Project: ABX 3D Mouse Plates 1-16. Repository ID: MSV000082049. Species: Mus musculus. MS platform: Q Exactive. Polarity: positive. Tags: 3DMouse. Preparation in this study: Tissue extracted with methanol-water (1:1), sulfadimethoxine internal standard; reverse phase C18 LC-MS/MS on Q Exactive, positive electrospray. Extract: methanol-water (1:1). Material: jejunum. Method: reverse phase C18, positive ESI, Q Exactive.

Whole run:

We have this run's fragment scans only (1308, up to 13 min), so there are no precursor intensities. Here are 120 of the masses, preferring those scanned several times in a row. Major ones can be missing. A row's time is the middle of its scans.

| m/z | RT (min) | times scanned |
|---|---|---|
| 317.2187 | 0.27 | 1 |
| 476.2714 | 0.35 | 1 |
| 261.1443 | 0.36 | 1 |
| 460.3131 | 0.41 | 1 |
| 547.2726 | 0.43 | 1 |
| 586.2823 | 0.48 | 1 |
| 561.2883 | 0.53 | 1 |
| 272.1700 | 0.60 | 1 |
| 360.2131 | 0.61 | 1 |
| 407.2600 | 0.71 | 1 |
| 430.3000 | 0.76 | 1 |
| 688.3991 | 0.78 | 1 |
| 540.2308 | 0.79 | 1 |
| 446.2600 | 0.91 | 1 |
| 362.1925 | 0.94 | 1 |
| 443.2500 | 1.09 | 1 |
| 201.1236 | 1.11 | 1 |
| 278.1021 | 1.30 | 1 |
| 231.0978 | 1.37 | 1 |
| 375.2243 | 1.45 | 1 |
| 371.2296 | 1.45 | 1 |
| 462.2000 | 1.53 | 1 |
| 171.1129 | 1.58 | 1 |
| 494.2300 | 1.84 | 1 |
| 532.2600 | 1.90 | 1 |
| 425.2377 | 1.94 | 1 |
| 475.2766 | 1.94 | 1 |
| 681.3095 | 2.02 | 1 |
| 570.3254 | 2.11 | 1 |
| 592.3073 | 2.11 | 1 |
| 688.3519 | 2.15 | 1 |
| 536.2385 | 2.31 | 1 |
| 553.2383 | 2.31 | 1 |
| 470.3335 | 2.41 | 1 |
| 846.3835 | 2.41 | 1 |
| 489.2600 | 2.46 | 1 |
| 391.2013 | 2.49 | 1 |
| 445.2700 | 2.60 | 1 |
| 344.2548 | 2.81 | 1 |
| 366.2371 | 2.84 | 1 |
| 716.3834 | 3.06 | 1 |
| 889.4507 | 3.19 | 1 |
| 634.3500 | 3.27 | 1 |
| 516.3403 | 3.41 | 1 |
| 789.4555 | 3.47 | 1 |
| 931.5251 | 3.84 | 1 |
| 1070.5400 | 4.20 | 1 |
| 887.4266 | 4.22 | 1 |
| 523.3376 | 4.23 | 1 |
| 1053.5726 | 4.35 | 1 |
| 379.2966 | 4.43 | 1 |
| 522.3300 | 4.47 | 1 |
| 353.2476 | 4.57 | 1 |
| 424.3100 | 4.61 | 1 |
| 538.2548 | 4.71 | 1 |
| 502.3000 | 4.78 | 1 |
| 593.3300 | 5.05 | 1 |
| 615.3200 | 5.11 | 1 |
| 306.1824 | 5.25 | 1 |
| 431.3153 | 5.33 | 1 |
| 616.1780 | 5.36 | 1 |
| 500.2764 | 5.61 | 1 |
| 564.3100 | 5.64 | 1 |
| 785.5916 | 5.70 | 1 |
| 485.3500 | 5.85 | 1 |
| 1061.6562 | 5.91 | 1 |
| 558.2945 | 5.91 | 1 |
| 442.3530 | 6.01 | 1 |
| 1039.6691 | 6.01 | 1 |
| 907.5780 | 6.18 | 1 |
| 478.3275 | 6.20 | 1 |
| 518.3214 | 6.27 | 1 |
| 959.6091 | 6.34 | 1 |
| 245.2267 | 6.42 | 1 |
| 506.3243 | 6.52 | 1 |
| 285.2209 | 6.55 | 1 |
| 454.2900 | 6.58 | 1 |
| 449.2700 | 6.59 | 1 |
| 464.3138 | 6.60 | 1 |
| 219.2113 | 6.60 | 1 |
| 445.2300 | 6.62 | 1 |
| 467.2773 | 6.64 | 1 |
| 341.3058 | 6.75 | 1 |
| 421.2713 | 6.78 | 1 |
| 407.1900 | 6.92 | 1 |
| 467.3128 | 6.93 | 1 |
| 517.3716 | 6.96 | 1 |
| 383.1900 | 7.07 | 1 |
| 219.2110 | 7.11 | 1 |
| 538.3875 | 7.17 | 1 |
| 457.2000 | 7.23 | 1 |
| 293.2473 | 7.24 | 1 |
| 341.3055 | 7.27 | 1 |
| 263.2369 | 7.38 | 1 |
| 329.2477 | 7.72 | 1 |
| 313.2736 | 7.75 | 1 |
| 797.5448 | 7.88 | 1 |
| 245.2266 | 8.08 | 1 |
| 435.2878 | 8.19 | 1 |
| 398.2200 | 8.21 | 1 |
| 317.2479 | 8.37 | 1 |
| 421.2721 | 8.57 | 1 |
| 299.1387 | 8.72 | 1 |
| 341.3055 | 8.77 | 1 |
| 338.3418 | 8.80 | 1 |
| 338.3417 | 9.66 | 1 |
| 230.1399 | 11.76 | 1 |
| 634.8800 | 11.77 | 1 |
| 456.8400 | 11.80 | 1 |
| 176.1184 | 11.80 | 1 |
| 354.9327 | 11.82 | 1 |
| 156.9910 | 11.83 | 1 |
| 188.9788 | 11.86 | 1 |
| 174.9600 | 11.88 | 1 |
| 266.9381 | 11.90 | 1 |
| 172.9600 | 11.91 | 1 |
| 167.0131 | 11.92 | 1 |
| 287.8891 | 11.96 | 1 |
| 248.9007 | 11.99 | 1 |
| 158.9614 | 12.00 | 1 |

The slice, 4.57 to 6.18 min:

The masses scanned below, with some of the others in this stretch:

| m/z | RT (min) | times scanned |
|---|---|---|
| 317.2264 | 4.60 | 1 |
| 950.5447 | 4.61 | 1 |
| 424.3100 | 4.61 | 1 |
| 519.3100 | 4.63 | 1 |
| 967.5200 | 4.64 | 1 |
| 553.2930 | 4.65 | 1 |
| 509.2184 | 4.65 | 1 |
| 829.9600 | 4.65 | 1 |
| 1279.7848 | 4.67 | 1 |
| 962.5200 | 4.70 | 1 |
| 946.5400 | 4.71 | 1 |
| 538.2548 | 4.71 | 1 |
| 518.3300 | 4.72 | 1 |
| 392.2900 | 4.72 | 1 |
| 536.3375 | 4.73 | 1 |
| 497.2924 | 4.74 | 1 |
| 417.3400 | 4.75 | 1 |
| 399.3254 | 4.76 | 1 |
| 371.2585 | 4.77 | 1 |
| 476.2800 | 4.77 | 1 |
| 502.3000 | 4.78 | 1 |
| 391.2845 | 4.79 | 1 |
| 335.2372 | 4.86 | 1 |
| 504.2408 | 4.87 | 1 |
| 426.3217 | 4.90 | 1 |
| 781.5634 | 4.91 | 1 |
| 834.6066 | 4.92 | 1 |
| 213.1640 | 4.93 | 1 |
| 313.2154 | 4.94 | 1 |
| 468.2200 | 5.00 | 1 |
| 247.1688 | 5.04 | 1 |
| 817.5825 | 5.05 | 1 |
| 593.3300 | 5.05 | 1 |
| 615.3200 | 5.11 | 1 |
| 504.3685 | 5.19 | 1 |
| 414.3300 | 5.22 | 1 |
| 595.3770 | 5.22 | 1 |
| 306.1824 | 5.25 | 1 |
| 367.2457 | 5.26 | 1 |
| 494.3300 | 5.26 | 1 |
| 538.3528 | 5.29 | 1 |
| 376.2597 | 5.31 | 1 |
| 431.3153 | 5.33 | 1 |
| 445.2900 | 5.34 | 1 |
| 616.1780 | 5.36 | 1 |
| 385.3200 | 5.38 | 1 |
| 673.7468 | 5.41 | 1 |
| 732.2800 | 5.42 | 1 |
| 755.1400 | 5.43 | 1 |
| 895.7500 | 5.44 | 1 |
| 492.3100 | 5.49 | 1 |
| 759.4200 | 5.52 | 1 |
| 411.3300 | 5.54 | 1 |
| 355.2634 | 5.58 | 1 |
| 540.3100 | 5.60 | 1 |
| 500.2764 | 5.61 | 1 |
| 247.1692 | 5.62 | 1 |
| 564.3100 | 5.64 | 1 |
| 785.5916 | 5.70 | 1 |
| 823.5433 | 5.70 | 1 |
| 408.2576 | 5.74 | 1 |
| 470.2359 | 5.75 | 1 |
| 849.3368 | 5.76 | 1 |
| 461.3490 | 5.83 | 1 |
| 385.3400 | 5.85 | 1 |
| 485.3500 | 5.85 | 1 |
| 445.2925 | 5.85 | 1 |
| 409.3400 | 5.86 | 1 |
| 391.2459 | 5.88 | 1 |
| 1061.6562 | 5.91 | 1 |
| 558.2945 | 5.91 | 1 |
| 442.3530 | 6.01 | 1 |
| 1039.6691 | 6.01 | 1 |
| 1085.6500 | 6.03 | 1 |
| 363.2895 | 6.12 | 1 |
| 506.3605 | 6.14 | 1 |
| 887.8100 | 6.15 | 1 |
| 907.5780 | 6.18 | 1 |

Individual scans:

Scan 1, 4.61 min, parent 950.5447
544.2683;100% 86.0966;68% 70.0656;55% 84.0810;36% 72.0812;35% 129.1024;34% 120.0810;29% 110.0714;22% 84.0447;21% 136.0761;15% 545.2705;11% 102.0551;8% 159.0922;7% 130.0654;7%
Fragments with one fitting formula: 159.0922 C10H11N2+, 136.0761 C8H10NO+, 130.0654 C9H8N+, 120.0810 C8H10N+, 110.0714 C5H8N3+, 102.0551 C4H8NO2+, 86.0966 C5H12N+, 84.0810 C5H10N+, 84.0447 C4H6NO+, 72.0812 C4H10N+, 70.0656 C4H8N+. No confident formula. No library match.

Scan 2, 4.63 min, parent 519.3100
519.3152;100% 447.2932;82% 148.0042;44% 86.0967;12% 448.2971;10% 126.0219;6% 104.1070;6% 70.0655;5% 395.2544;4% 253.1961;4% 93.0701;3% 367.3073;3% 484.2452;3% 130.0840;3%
Fragments with one fitting formula: 104.1070 C5H14NO+, 86.0967 C5H12N+, 70.0655 C4H8N+. No confident formula. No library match.

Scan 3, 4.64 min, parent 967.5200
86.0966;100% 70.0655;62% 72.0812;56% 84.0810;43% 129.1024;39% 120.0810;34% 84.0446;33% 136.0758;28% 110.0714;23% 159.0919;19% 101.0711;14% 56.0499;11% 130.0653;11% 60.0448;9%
Fragments with one fitting formula: 159.0919 C10H11N2+, 136.0758 C8H10NO+, 130.0653 C9H8N+, 120.0810 C8H10N+, 110.0714 C5H8N3+, 101.0711 C4H9N2O+, 86.0966 C5H12N+, 84.0810 C5H10N+, 84.0446 C4H6NO+, 72.0812 C4H10N+, 70.0655 C4H8N+, 60.0448 C2H6NO+, 56.0499 C3H6N+. No confident formula. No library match.

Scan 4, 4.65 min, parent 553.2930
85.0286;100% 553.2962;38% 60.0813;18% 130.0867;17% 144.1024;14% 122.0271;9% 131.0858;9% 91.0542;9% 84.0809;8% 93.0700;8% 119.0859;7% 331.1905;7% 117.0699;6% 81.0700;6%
Fragments with one fitting formula: 144.1024 C7H14NO2+, 131.0858 C10H11+, 130.0867 C6H12NO2+, 119.0859 C9H11+, 117.0699 C9H9+, 93.0700 C7H9+, 91.0542 C7H7+, 85.0286 C4H5O2+, 84.0809 C5H10N+, 81.0700 C6H9+, 60.0813 C3H10N+. Tentative formulas, best first: C28H45N2O7S+, score 0.13. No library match.

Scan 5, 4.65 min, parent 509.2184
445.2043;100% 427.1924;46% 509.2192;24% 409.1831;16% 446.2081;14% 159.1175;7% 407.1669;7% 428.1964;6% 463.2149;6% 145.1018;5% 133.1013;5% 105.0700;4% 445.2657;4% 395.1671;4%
Losses from the precursor: CH2O2 + H2O to 445.2043. Fragments with one fitting formula: 159.1175 C12H15+. No confident formula. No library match.

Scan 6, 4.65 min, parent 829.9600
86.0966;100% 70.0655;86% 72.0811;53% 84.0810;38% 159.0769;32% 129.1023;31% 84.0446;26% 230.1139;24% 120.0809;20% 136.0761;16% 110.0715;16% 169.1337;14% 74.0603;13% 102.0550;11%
Fragments with one fitting formula: 169.1337 C9H17N2O+, 159.0769 C6H11N2O3+, 136.0761 C8H10NO+, 120.0809 C8H10N+, 110.0715 C5H8N3+, 102.0550 C4H8NO2+, 86.0966 C5H12N+, 84.0810 C5H10N+, 84.0446 C4H6NO+, 74.0603 C3H8NO+, 72.0811 C4H10N+, 70.0655 C4H8N+. No confident formula. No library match.

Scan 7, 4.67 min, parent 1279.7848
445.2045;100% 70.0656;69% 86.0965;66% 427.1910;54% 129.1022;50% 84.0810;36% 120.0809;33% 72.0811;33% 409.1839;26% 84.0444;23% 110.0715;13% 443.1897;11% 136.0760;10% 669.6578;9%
Fragments with one fitting formula: 136.0760 C8H10NO+, 120.0809 C8H10N+, 110.0715 C5H8N3+, 86.0965 C5H12N+, 84.0810 C5H10N+, 84.0444 C4H6NO+, 72.0811 C4H10N+, 70.0656 C4H8N+. No confident formula. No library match.

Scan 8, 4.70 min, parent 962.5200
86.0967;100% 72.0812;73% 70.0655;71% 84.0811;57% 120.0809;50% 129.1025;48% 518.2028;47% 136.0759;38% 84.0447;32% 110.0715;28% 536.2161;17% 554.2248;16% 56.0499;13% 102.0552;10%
Fragments with one fitting formula: 136.0759 C8H10NO+, 120.0809 C8H10N+, 110.0715 C5H8N3+, 102.0552 C4H8NO2+, 86.0967 C5H12N+, 84.0811 C5H10N+, 84.0447 C4H6NO+, 72.0812 C4H10N+, 70.0655 C4H8N+, 56.0499 C3H6N+. No confident formula. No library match.

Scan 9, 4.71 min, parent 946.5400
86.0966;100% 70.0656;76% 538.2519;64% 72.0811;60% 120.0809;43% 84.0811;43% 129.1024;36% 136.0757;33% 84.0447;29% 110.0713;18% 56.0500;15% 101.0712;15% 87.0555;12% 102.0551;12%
Fragments with one fitting formula: 136.0757 C8H10NO+, 120.0809 C8H10N+, 110.0713 C5H8N3+, 102.0551 C4H8NO2+, 101.0712 C4H9N2O+, 87.0555 C3H7N2O+, 86.0966 C5H12N+, 84.0811 C5H10N+, 84.0447 C4H6NO+, 72.0811 C4H10N+, 70.0656 C4H8N+, 56.0500 C3H6N+. No confident formula. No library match.

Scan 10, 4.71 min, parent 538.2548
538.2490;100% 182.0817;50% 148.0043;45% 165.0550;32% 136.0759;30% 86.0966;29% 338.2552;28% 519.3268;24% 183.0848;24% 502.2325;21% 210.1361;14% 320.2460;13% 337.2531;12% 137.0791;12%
Fragments with one fitting formula: 136.0759 C8H10NO+, 86.0966 C5H12N+. No confident formula. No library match.

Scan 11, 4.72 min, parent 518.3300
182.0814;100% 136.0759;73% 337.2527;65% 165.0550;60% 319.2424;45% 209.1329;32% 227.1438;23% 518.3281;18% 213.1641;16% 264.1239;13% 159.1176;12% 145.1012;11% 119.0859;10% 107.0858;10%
Tentative formulas, best first: C30H48NO4S+, score 0.84. Under C30H48NO4S+: fragment formulas: 337.2527 C24H33O+, 319.2424 C24H31+, 264.1239 C14H18NO4+, 227.1438 C16H19O+, 213.1641 C16H21+, 209.1329 C16H17+, 182.0814 C9H12NO3+, 165.0550 C9H9O3+, 159.1176 C12H15+, 145.1012 C11H13+, 136.0759 C8H10NO+, 119.0859 C9H11+, 107.0858 C8H11+. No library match.

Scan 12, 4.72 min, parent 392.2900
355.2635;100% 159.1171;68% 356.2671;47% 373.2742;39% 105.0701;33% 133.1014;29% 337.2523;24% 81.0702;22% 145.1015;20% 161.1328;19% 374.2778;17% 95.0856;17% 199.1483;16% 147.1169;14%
Fragments with one fitting formula: 161.1328 C12H17+, 159.1171 C12H15+, 147.1169 C11H15+, 145.1015 C11H13+, 133.1014 C10H13+, 105.0701 C8H9+, 95.0856 C7H11+, 81.0702 C6H9+. No confident formula. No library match.

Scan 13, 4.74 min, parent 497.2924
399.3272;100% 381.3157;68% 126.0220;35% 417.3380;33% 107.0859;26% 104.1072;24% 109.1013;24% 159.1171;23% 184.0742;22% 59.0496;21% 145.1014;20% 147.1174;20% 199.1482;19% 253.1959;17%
[M+H-2H2O]+ of C27H48O8S; probably 5b-Cyprinol sulfate, CC(CCCC(CO)COS(=O)(=O)O)C1CCC2C3C(O)CC4CC(O)CCC4(C)C3CC(O)C12C or a near isomer. This scan alone may not settle the call. Estimated probability 0.82.
Annotated peaks:
  59.0496 C3H7O+
  107.0859 C8H11+
  109.1013 C8H13+
  145.1014 C11H13+
  147.1174 C11H15+
  159.1171 C12H15+
  199.1482 C15H19+
  253.1959 C19H25+
  399.3272 C27H43O2+ (loss of H2O4S)
  417.3380 C27H45O3+ (loss of SO3)
Chance of each structure for C27H48O8S [M+H-2H2O]+:
  CC(CCCC(C)(O)COS(=O)(=O)O)C1CCC2C3C(O)CC4CC(O)CCC4(C)C3CC(O)C12C 0.05
  5b-Cyprinol sulfate, CC(CCCC(CO)COS(=O)(=O)O)C1CCC2C3C(O)CC4CC(O)CCC4(C)C3CC(O)C12C 0.05
  something else 0.90

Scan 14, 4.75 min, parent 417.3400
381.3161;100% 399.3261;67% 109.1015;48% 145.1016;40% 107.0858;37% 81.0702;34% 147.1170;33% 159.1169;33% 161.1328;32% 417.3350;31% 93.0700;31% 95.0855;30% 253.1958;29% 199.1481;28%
Fragments with one fitting formula: 161.1328 C12H17+, 159.1169 C12H15+, 147.1170 C11H15+, 145.1016 C11H13+, 109.1015 C8H13+, 107.0858 C8H11+, 95.0855 C7H11+, 93.0700 C7H9+, 81.0702 C6H9+. No confident formula. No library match.

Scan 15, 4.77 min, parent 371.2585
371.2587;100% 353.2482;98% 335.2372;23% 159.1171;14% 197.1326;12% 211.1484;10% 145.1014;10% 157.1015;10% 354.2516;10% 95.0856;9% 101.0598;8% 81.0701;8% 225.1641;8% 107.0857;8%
Ion formula C24H35O3+; adduct and structure open. Estimated probability 1.00. Likely class: Steroids and steroid derivatives.
Annotated peaks:
  81.0701 C6H9+
  95.0856 C7H11+
  101.0598 C5H9O2+
  107.0857 C8H11+
  145.1014 C11H13+
  157.1015 C12H13+
  159.1171 C12H15+
  197.1326 C15H17+
  211.1484 C16H19+
  225.1641 C17H21+
  335.2372 C24H31O+ (loss of 2 H2O)
  353.2482 C24H33O2+ (loss of H2O)
  371.2587 C24H35O3+ (precursor)

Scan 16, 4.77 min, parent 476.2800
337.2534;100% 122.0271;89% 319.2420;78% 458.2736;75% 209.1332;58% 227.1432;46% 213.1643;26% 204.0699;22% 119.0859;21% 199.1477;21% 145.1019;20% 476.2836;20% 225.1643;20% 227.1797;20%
Fragments with one fitting formula: 145.1019 C11H13+, 119.0859 C9H11+. No confident formula. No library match.

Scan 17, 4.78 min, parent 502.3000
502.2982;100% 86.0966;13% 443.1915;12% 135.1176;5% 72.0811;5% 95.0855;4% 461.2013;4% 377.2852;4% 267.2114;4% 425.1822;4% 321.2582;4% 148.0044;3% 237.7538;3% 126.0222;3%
Fragments with one fitting formula: 135.1176 C10H15+, 95.0855 C7H11+, 86.0966 C5H12N+, 72.0811 C4H10N+. No confident formula. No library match.

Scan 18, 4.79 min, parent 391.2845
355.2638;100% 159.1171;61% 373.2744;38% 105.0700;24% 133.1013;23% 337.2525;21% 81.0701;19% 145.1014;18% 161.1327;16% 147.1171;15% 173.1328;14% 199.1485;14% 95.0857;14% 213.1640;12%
C24H39O4+; most likely C24H38O4 as [M+H]+. No structure assigned. Estimated probability 0.81.
Annotated peaks:
  81.0701 C6H9+
  95.0857 C7H11+
  105.0700 C8H9+
  133.1013 C10H13+
  145.1014 C11H13+
  147.1171 C11H15+
  159.1171 C12H15+
  161.1327 C12H17+
  173.1328 C13H17+
  199.1485 C15H19+
  213.1640 C16H21+
  337.2525 C24H33O+ (loss of 3 H2O)
  355.2638 C24H35O2+ (loss of 2 H2O)
  373.2744 C24H37O3+ (loss of H2O)
Chance of each structure for C24H38O4 [M+H]+:
  CC(CCC(=O)O)C1CCC2C3CC(=O)C4CC(O)CCC4(C)C3CCC12C 0.09
  3beta,7beta-Dihydroxychol-5-en-24-oic Acid, CC(CCC(=O)O)C1CCC2C3C(O)C=C4CC(O)CCC4(C)C3CCC12C 0.05
  something else 0.86

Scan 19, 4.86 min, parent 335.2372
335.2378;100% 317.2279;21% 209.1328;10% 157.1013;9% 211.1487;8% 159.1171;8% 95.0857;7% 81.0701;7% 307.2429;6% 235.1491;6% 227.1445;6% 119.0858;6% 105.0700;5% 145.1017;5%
Tentative composition C24H31O+. May be an in-source fragment. Estimated probability 0.77.
Annotated peaks:
  81.0701 C6H9+
  95.0857 C7H11+
  105.0700 C8H9+
  119.0858 C9H11+
  145.1017 C11H13+
  157.1013 C12H13+
  159.1171 C12H15+
  209.1328 C16H17+
  211.1487 C16H19+
  235.1491 C18H19+
  307.2429 C23H31+ (loss of CO)
  317.2279 C24H29+ (loss of H2O)
  335.2378 C24H31O+ (precursor)

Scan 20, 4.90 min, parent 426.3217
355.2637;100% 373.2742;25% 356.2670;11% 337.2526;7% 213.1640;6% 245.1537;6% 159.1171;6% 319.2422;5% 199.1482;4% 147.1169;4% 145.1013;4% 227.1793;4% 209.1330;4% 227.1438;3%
Neutral formula C24H40O5 ([M+NH4]+); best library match cholic acid, SMILES CC(CCC(=O)O)C1CCC2C3C(O)CC4CC(O)CCC4(C)C3CC(O)C12C. Regioisomers cannot be ruled out by MS2.
Annotated peaks:
  145.1013 C11H13+
  147.1169 C11H15+
  159.1171 C12H15+
  199.1482 C15H19+
  209.1330 C16H17+
  213.1640 C16H21+
  227.1438 C16H19O+
  227.1793 C17H23+
  337.2526 C24H33O+
  355.2637 C24H35O2+
  373.2742 C24H37O3+ (loss of 2 H2O + NH3)

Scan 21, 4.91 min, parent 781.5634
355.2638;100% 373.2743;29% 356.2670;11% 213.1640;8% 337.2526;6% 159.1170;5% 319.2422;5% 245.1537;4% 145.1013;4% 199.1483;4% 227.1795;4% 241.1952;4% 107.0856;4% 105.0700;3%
Ion formula C48H77O8+; adduct and structure open. Estimated probability 1.00. Likely class: Steroids and steroid derivatives.
Annotated peaks:
  145.1013 C11H13+
  159.1170 C12H15+
  199.1483 C15H19+
  213.1640 C16H21+
  245.1537 C16H21O2+
  319.2422 C24H31+
  337.2526 C24H33O+
  355.2638 C24H35O2+
  373.2743 C24H37O3+

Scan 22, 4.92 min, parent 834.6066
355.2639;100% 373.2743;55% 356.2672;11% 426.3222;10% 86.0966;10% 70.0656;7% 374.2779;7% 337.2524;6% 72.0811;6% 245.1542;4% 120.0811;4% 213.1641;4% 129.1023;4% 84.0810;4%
Elutes with scan 20, and together they fit one molecule, C24H40O5, as [M+NH4]+ there and [2M+NH4]+ here. So this ion is probably C48H84NO10+.
Annotated peaks:
  213.1641 C16H21+
  245.1542 C16H21O2+
  337.2524 C24H33O+
  355.2639 C24H35O2+
  373.2743 C24H37O3+
  426.3222 C24H44NO5+

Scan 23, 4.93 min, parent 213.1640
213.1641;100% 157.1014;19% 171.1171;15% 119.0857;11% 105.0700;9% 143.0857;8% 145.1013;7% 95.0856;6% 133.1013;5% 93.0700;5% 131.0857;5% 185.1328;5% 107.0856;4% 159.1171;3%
Ion formula C16H21+; adduct and structure open. Estimated probability 1.00.
Annotated peaks:
  93.0700 C7H9+
  95.0856 C7H11+
  105.0700 C8H9+
  107.0856 C8H11+
  119.0857 C9H11+ (loss of C7H10)
  131.0857 C10H11+ (loss of C6H10)
  133.1013 C10H13+ (loss of C6H8)
  143.0857 C11H11+ (loss of C5H10)
  145.1013 C11H13+ (loss of C5H8)
  157.1014 C12H13+ (loss of C4H8)
  159.1171 C12H15+ (loss of C4H6)
  171.1171 C13H15+ (loss of C3H6)
  185.1328 C14H17+ (loss of C2H4)
  213.1641 C16H21+ (precursor)

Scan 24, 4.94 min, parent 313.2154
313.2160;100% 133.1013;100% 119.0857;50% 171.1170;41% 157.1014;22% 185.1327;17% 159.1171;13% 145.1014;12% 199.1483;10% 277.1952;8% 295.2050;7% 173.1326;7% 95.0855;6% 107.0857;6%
Tentative composition C21H29O2+. Estimated probability 0.81.
Annotated peaks:
  95.0855 C7H11+
  107.0857 C8H11+
  119.0857 C9H11+
  133.1013 C10H13+
  145.1014 C11H13+
  157.1014 C12H13+
  159.1171 C12H15+
  171.1170 C13H15+
  173.1326 C13H17+
  185.1327 C14H17+
  199.1483 C15H19+
  277.1952 C21H25+ (loss of 2 H2O)
  295.2050 C21H27O+ (loss of H2O)
  313.2160 C21H29O2+ (precursor)

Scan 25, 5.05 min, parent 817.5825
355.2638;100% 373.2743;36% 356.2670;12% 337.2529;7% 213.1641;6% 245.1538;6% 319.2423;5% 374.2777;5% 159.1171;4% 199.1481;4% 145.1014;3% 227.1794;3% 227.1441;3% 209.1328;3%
Ion formula C48H81O10+; adduct and structure open. Estimated probability 1.00.
Annotated peaks:
  159.1171 C12H15+
  213.1641 C16H21+
  245.1538 C16H21O2+
  319.2423 C24H31+
  337.2529 C24H33O+
  355.2638 C24H35O2+
  373.2743 C24H37O3+

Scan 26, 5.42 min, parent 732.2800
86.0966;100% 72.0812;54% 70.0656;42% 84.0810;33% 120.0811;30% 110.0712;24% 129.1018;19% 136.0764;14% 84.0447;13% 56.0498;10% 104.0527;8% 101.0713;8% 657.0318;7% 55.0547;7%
Fragments with one fitting formula: 136.0764 C8H10NO+, 120.0811 C8H10N+, 110.0712 C5H8N3+, 101.0713 C4H9N2O+, 86.0966 C5H12N+, 84.0810 C5H10N+, 84.0447 C4H6NO+, 72.0812 C4H10N+, 70.0656 C4H8N+, 56.0498 C3H6N+, 55.0547 C4H7+. No confident formula. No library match.

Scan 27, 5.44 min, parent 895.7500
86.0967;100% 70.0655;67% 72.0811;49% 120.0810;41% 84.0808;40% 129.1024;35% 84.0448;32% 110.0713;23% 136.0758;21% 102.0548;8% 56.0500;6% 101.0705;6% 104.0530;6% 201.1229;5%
Fragments with one fitting formula: 136.0758 C8H10NO+, 120.0810 C8H10N+, 110.0713 C5H8N3+, 102.0548 C4H8NO2+, 101.0705 C4H9N2O+, 86.0967 C5H12N+, 84.0808 C5H10N+, 84.0448 C4H6NO+, 72.0811 C4H10N+, 70.0655 C4H8N+, 56.0500 C3H6N+. No confident formula. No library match.

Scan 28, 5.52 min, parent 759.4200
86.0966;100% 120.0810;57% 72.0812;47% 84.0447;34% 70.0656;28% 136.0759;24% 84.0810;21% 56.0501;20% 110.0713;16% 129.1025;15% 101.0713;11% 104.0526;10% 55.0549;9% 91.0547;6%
Fragments with one fitting formula: 136.0759 C8H10NO+, 120.0810 C8H10N+, 110.0713 C5H8N3+, 101.0713 C4H9N2O+, 91.0547 C7H7+, 86.0966 C5H12N+, 84.0810 C5H10N+, 84.0447 C4H6NO+, 72.0812 C4H10N+, 70.0656 C4H8N+, 56.0501 C3H6N+, 55.0549 C4H7+. No confident formula. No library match.

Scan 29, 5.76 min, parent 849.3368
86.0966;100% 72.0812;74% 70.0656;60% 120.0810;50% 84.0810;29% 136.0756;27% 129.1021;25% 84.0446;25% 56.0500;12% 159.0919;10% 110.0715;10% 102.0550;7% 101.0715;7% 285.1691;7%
Fragments with one fitting formula: 159.0919 C10H11N2+, 136.0756 C8H10NO+, 120.0810 C8H10N+, 110.0715 C5H8N3+, 102.0550 C4H8NO2+, 101.0715 C4H9N2O+, 86.0966 C5H12N+, 84.0810 C5H10N+, 84.0446 C4H6NO+, 72.0812 C4H10N+, 70.0656 C4H8N+, 56.0500 C3H6N+. No confident formula. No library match.

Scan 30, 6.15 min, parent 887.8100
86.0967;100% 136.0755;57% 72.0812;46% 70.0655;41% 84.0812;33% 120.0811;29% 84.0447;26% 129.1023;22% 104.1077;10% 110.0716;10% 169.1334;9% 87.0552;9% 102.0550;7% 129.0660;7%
Fragments with one fitting formula: 136.0755 C8H10NO+, 129.0660 C5H9N2O2+, 120.0811 C8H10N+, 110.0716 C5H8N3+, 104.1077 C5H14NO+, 102.0550 C4H8NO2+, 87.0552 C3H7N2O+, 86.0967 C5H12N+, 84.0812 C5H10N+, 84.0447 C4H6NO+, 72.0812 C4H10N+, 70.0655 C4H8N+. No confident formula. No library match.

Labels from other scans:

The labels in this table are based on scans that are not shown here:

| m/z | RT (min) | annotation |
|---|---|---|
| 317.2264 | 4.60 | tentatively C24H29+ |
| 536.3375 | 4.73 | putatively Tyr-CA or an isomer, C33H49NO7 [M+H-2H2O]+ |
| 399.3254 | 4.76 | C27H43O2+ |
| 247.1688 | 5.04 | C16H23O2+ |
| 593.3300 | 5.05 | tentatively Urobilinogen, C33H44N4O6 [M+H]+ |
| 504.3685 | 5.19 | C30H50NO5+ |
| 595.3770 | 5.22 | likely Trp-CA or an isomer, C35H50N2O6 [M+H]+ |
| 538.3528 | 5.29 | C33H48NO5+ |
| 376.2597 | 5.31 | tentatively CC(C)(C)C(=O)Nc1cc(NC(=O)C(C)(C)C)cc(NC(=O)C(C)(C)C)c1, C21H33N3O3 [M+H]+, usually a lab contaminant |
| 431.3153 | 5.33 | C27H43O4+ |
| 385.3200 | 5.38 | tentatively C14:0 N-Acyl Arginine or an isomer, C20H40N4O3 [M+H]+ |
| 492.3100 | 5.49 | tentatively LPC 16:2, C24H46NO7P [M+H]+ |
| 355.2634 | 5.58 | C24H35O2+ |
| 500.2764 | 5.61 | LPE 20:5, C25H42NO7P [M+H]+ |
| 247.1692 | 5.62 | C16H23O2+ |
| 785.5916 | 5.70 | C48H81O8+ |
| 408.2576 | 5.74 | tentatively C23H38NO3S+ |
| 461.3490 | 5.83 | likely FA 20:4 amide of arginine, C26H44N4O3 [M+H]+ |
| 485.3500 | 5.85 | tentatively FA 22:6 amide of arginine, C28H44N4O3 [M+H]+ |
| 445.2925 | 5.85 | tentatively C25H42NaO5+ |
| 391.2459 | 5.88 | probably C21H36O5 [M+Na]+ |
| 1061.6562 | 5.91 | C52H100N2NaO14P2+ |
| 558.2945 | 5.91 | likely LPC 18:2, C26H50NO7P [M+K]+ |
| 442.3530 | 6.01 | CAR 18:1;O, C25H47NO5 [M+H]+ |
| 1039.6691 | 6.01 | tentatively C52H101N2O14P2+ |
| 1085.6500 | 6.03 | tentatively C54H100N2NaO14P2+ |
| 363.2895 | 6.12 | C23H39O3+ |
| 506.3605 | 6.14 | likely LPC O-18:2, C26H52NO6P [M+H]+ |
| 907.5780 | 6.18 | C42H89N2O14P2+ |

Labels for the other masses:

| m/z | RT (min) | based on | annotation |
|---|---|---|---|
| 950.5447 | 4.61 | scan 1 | not assigned |
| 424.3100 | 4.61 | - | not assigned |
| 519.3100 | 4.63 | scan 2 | not assigned |
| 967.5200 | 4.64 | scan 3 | not assigned |
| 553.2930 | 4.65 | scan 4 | not assigned |
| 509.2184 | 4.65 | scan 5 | not assigned |
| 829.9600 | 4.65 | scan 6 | not assigned |
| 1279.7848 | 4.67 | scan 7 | not assigned |
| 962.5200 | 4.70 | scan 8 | not assigned |
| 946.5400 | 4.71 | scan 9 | not assigned |
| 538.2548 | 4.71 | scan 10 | not assigned |
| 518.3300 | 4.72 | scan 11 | not assigned |
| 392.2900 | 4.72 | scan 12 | not assigned |
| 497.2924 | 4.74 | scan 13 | likely 5b-Cyprinol sulfate or an isomer, C27H48O8S [M+H-2H2O]+ |
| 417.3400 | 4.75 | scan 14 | not assigned |
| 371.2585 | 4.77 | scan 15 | C24H35O3+ |
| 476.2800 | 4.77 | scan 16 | not assigned |
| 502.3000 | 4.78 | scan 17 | not assigned |
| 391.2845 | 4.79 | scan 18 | probably C24H38O4 [M+H]+ |
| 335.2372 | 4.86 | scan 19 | tentatively C24H31O+ |
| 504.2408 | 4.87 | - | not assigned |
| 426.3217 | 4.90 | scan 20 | putatively cholic acid, C24H40O5 [M+NH4]+ |
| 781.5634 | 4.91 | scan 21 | C48H77O8+ |
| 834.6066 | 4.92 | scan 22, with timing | probably [2M+NH4]+ of the molecule that gives 426.3217 (putatively cholic acid) |
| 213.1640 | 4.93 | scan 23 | C16H21+ |
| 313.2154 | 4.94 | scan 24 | tentatively C21H29O2+ |
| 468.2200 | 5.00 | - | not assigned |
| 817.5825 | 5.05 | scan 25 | C48H81O10+ |
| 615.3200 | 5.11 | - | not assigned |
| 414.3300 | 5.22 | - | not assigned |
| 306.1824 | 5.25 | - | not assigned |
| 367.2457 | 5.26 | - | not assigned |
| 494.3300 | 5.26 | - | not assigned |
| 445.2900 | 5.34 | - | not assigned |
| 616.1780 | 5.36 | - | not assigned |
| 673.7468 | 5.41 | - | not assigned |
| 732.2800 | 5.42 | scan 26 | not assigned |
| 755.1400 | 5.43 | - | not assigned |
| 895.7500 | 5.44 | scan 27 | not assigned |
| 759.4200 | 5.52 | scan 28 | not assigned |
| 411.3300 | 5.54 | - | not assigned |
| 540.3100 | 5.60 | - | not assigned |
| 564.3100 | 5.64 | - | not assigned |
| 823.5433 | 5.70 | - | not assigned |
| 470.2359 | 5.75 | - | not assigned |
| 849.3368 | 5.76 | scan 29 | not assigned |
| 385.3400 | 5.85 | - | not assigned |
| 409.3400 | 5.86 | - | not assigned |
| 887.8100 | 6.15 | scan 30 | not assigned |

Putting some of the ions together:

- At 4.90 min, 2 masses probably come from one molecule, putatively cholic acid (C24H40O5): 426.3217 [M+NH4]+ and 834.6066 [2M+NH4]+.